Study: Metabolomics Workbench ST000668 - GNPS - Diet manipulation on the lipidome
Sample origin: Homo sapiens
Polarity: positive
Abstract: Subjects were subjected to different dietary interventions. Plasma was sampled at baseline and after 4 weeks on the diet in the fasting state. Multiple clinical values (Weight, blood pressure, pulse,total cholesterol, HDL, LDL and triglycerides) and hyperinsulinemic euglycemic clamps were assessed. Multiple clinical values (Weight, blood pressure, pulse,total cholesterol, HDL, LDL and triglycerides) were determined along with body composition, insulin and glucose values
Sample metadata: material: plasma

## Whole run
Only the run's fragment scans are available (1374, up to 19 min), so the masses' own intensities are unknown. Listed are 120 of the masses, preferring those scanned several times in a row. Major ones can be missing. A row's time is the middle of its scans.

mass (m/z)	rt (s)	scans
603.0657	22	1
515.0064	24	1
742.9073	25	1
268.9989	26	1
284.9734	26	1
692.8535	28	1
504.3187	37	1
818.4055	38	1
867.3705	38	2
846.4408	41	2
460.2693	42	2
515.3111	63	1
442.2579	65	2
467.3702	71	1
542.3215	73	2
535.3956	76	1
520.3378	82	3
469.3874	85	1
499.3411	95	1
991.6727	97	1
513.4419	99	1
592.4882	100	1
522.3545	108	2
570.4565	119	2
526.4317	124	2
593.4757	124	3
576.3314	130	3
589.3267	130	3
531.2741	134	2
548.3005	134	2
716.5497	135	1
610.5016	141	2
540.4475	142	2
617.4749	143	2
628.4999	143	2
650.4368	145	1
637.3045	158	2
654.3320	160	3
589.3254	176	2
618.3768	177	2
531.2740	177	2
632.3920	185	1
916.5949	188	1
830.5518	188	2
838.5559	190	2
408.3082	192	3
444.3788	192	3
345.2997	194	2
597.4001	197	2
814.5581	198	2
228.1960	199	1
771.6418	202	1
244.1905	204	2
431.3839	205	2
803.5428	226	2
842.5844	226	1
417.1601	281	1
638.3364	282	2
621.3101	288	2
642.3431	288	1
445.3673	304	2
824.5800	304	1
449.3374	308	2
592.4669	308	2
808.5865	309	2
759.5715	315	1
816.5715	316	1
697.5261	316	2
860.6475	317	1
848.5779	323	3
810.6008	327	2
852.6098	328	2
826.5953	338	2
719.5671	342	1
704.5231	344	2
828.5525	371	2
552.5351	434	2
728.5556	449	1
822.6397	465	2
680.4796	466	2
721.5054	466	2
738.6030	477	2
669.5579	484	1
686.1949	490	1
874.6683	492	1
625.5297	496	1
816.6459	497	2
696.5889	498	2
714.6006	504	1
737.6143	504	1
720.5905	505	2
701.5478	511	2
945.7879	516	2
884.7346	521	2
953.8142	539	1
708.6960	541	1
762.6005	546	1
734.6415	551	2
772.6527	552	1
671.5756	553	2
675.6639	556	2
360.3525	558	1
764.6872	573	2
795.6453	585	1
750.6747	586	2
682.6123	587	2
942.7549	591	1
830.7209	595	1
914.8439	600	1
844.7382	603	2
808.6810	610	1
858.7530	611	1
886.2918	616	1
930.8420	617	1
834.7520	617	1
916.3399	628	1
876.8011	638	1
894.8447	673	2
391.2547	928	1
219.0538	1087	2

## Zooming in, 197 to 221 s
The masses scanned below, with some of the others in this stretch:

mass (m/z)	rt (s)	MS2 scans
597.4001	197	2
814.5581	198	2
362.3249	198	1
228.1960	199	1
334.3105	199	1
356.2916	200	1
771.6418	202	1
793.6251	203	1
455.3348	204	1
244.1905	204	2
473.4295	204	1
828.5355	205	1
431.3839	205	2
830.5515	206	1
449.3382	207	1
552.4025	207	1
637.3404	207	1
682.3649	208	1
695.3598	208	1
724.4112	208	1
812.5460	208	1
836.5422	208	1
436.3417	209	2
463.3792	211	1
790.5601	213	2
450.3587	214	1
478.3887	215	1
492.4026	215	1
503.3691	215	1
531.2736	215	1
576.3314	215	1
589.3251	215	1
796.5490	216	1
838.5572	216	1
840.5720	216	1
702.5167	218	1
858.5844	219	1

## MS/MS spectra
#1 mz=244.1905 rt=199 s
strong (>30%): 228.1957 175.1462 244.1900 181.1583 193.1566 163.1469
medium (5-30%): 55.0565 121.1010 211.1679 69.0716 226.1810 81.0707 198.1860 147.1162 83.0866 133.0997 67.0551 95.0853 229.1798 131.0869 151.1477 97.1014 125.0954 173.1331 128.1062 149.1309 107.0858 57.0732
Composition C13H26NO3+; not identified further.

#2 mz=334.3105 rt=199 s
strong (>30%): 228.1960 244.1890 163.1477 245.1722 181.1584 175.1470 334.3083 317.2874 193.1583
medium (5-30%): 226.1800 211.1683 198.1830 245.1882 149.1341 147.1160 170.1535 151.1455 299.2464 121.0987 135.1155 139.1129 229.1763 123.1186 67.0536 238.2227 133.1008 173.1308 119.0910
Composition C22H40NO+; not identified further. This scan alone may not settle the call. Much of the strong signal is not assigned to this ion.

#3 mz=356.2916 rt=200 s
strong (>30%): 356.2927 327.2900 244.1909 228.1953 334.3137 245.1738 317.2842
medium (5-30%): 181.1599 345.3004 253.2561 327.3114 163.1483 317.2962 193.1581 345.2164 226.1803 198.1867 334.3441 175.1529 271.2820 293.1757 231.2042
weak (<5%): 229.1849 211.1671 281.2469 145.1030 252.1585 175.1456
Composition C22H39NNaO+; not identified further. Another ion of the same compound would help confirm this.

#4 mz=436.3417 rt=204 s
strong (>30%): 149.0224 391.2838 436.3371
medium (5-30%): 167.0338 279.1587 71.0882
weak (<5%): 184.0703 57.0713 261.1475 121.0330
Ion C26H46NO4+, likely [M+NH4]+ of C26H42O4; structure open. Estimated probability 0.94. Likely class: Benzene and substituted derivatives.
Assigned peaks:
m/z 436.3371 precursor
m/z 391.2838 C24H39O4+ (C2H7N lost)
m/z 279.1587 C16H23O4+
m/z 167.0338 C8H7O4+
m/z 149.0224 C8H5O3+

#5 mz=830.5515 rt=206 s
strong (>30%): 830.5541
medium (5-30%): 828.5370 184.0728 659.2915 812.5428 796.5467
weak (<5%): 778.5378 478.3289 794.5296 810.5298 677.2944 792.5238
Best ion formula, uncertain: C44H81NO11P+. This scan alone may not settle the call.

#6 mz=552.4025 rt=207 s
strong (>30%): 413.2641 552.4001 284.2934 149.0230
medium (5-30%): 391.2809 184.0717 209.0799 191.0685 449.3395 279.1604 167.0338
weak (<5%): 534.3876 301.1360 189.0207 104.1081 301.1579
A weak lead: LPC 20:0 or its isomer PC O-20:0, C28H58NO7P, [M+H]+. This scan alone may not settle the call. Estimated probability 0.60.
Assigned peaks:
m/z 552.4001 precursor
m/z 534.3876 C28H57NO6P+ (H2O lost)
m/z 449.3395 C24H50O5P+
m/z 413.2641 C19H42O7P+
m/z 284.2934 C18H38NO+
m/z 279.1604 C16H23O4+
m/z 209.0799 C11H13O4+
m/z 167.0338 C8H7O4+
m/z 149.0230 C8H5O3+

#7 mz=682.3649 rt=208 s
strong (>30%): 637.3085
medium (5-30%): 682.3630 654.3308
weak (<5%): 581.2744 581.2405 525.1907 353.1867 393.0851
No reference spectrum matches. Formula: undetermined. Mass differences fit C2H4 to 654.3308, C2H7N to 637.3085.

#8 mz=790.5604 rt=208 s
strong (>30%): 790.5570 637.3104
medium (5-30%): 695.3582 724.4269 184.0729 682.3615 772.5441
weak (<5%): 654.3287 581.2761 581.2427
Best ion formula, uncertain: C42H81NO10P+. This scan alone may not settle the call.

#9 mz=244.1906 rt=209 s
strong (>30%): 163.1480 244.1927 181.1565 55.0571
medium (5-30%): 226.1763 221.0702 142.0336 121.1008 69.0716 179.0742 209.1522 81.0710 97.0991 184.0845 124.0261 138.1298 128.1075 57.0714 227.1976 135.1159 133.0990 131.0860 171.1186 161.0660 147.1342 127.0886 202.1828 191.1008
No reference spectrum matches. Formula: undetermined. Small ions: 128.1075 C7H14NO+, 81.0710 C6H9+.

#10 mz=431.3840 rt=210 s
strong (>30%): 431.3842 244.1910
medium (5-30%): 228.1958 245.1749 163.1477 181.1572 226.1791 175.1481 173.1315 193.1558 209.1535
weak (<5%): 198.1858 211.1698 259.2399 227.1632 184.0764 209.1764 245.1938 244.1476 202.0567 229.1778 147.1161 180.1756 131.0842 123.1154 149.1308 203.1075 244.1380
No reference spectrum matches. Formula candidates: C24H51N2O4+, score 0.21. Small ions: 163.1477 C12H19+.

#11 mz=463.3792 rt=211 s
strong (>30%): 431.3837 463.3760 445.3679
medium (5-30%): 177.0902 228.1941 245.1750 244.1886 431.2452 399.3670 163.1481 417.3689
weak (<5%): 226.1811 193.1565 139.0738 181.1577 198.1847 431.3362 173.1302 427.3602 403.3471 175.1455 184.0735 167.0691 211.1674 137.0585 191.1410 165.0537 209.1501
Composition C29H51O4+; not identified further. This scan alone may not settle the call.

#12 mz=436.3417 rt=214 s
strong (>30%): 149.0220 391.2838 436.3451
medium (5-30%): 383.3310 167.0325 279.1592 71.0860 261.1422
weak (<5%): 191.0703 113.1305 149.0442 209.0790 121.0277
Ion C26H46NO4+, likely [M+NH4]+ of C26H42O4; structure open. Estimated probability 0.93. Likely class: Benzene and substituted derivatives.
Assigned peaks:
m/z 436.3451 precursor
m/z 391.2838 C24H39O4+ (C2H7N lost)
m/z 279.1592 C16H23O4+
m/z 191.0703 C11H11O3+
m/z 167.0325 C8H7O4+
m/z 149.0220 C8H5O3+
m/z 71.0860 C5H11+

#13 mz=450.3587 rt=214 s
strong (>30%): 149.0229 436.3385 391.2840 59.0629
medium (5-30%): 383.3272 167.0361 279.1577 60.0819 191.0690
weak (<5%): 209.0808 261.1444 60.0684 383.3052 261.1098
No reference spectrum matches. Formula: undetermined. Mass differences fit C3H9N to 391.2840. Small ions: 60.0819 C3H10N+.

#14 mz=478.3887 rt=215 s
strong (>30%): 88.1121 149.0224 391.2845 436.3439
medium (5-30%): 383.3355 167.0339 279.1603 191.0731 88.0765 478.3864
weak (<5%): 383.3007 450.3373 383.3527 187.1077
Best ion formula, uncertain: C29H52NO4+. Estimated probability 0.83.
Assigned peaks:
m/z 478.3864 precursor
m/z 436.3439 C26H46NO4+ (C3H6 lost)
m/z 391.2845 C24H39O4+ (C5H13N lost)
m/z 279.1603 C16H23O4+
m/z 167.0339 C8H7O4+
m/z 149.0224 C8H5O3+
m/z 88.1121 C5H14N+
m/z 88.0765 C4H10NO+

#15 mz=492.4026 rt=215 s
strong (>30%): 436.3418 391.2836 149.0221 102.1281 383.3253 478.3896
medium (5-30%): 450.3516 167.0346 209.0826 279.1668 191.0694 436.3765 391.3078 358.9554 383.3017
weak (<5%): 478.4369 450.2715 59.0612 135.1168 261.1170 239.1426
Best ion formula, uncertain: C30H54NO4+. Estimated probability 0.79.
Assigned peaks:
m/z 478.3896 C29H52NO4+ (CH2 lost)
m/z 436.3765 C27H50NO3+ (C3H4O lost)
m/z 436.3418 C26H46NO4+ (C4H8 lost)
m/z 391.2836 C24H39O4+
m/z 191.0694 C11H11O3+
m/z 167.0346 C8H7O4+
m/z 149.0221 C8H5O3+
m/z 102.1281 C6H16N+

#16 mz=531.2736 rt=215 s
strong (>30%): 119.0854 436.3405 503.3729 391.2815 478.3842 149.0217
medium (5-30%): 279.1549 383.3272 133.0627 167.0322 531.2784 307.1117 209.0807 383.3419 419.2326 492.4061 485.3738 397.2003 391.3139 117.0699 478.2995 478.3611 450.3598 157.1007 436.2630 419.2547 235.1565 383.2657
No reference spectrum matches. Formula: undetermined. Small ions: 157.1007 C12H13+, 119.0854 C9H11+, 117.0699 C9H9+.

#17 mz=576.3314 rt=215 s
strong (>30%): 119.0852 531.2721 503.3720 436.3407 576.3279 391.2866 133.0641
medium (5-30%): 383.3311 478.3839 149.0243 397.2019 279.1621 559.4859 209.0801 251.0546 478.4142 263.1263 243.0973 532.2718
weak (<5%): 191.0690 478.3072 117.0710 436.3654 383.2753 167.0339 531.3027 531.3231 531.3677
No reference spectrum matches. Formula: undetermined. Mass differences fit C2H7N to 531.2721. Small ions: 119.0852 C9H11+.

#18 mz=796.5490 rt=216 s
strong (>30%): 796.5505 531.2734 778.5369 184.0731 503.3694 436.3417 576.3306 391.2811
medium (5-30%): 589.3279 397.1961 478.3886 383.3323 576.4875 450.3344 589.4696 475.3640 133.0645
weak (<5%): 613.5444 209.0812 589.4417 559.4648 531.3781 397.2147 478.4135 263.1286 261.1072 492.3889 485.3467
Ion C44H79NO9P+, likely [M+H]+ of C44H78NO9P; structure open. Estimated probability 0.74.
Assigned peaks:
m/z 796.5505 precursor
m/z 778.5369 C44H77NO8P+ (H2O lost)
m/z 576.3306 C28H51NO9P+
m/z 531.3781 C29H56O6P+
m/z 531.2734 C26H44O9P+
m/z 503.3694 C31H51O5+
m/z 478.3886 C29H52NO4+
m/z 450.3344 C23H49NO5P+
m/z 436.3417 C26H46NO4+
m/z 391.2811 C24H39O4+
m/z 383.3323 C27H43O+
m/z 209.0812 C11H13O4+
m/z 184.0731 C5H15NO4P+
m/z 133.0645 C9H9O+

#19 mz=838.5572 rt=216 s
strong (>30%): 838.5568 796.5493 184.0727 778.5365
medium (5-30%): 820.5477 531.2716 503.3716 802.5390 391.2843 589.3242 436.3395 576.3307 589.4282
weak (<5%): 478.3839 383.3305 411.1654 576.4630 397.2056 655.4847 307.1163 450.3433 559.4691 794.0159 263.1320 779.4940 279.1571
Ion C46H81NO10P+, likely [M+H]+ of C46H80NO10P; structure open. Estimated probability 0.78. Likely class: Glycerophospholipids.
Assigned peaks:
m/z 838.5568 precursor
m/z 820.5477 C46H79NO9P+ (H2O lost)
m/z 802.5390 C46H77NO8P+ (2 H2O lost)
m/z 796.5493 C44H79NO9P+ (C2H2O lost)
m/z 778.5365 C44H77NO8P+ (C2H4O2 lost)
m/z 576.3307 C28H51NO9P+
m/z 531.2716 C26H44O9P+
m/z 503.3716 C31H51O5+
m/z 391.2843 C24H39O4+
m/z 383.3305 C27H43O+
m/z 184.0727 C5H15NO4P+

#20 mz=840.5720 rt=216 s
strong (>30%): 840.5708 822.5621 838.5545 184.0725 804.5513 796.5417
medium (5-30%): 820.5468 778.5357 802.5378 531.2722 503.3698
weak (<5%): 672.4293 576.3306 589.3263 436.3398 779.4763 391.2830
A weak lead: PC 38:5;O2, C46H82NO10P, [M+H]+. Estimated probability 0.56.
Assigned peaks:
m/z 840.5708 precursor
m/z 822.5621 C46H81NO9P+ (H2O lost)
m/z 804.5513 C46H79NO8P+ (2 H2O lost)
m/z 778.5357 C44H77NO8P+ (C2H6O2 lost)
m/z 576.3306 C28H51NO9P+
m/z 531.2722 C26H44O9P+
m/z 503.3698 C31H51O5+
m/z 436.3398 C26H46NO4+
m/z 184.0725 C5H15NO4P+

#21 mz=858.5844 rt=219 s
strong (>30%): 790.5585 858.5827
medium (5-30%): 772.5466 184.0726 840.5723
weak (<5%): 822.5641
Best ion formula, uncertain: C46H85NO11P+. Estimated probability 0.77.
Ranked candidates for C46H84NO11P [M+H]+:
CCCCCCCCCCCCCCCCCC(=O)OCC(COP(=O)([O-])OCC[N+](C)(C)C)OC(=O)CCCC=CCC1C2CC(OO2)C1C=CC(O)CCCCC 0.16
CCC=CCC(O)C=CC1OC(O)CC(O)C1CC=CCCCC(=O)OC(COCCCCCCCCC=CCCCCCCCC)COP(=O)([O-])OCC[N+](C)(C)C 0.04
CCCCCCC=CCCCCCCCCC=COCC(COP(=O)([O-])OCC[N+](C)(C)C)OC(=O)CCCCC(=O)CC1C(O)CC(O)C1C=CC(O)CCCCC 0.04
CCCCCCC=CCCCCCCCCC=COC(COC(=O)CCCCC(=O)CC1C(O)CC(O)C1C=CC(O)CCCCC)COP(=O)([O-])OCC[N+](C)(C)C 0.03
something else 0.73
Assigned peaks:
m/z 858.5827 precursor
m/z 840.5723 C46H83NO10P+ (H2O lost)
m/z 790.5585 C42H81NO10P+ (C4H4O lost)
m/z 772.5466 C42H79NO9P+ (C4H6O2 lost)
m/z 184.0726 C5H15NO4P+

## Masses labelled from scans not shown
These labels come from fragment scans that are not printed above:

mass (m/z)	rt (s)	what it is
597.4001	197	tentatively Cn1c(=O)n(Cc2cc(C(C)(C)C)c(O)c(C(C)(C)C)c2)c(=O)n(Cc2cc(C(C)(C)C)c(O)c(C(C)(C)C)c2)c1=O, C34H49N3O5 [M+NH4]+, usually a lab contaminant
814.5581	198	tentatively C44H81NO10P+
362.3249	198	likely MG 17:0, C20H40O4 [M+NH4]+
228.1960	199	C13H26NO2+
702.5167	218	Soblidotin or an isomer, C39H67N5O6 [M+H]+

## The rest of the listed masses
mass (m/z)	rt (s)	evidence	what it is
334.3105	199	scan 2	probably C22H40NO+ (the spectrum may be mixed)
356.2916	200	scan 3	probably C22H39NNaO+
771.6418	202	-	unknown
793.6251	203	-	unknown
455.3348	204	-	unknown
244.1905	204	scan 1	probably C13H26NO3+
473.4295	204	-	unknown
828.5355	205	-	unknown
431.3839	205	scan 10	unknown
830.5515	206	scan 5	tentatively C44H81NO11P+
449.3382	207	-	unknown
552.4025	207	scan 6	tentatively LPC 20:0 or its isomer PC O-20:0, C28H58NO7P [M+H]+, often an added standard
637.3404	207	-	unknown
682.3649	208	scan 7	unknown
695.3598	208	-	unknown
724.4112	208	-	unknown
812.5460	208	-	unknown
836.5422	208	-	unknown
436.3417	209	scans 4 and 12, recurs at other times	probably C26H42O4 [M+NH4]+ (perhaps background, or a peak's tail)
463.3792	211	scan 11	probably C29H51O4+
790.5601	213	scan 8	tentatively C42H81NO10P+
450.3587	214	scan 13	unknown
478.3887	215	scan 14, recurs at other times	tentatively C29H52NO4+ (perhaps background, or a peak's tail)
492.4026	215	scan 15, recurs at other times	tentatively C30H54NO4+ (perhaps background, or a peak's tail)
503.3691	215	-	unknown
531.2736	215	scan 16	unknown
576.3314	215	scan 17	unknown
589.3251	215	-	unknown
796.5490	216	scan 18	probably C44H78NO9P [M+H]+
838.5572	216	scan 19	probably C46H80NO10P [M+H]+
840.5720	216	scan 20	tentatively PC 38:5;O2, C46H82NO10P [M+H]+
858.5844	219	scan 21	tentatively C46H85NO11P+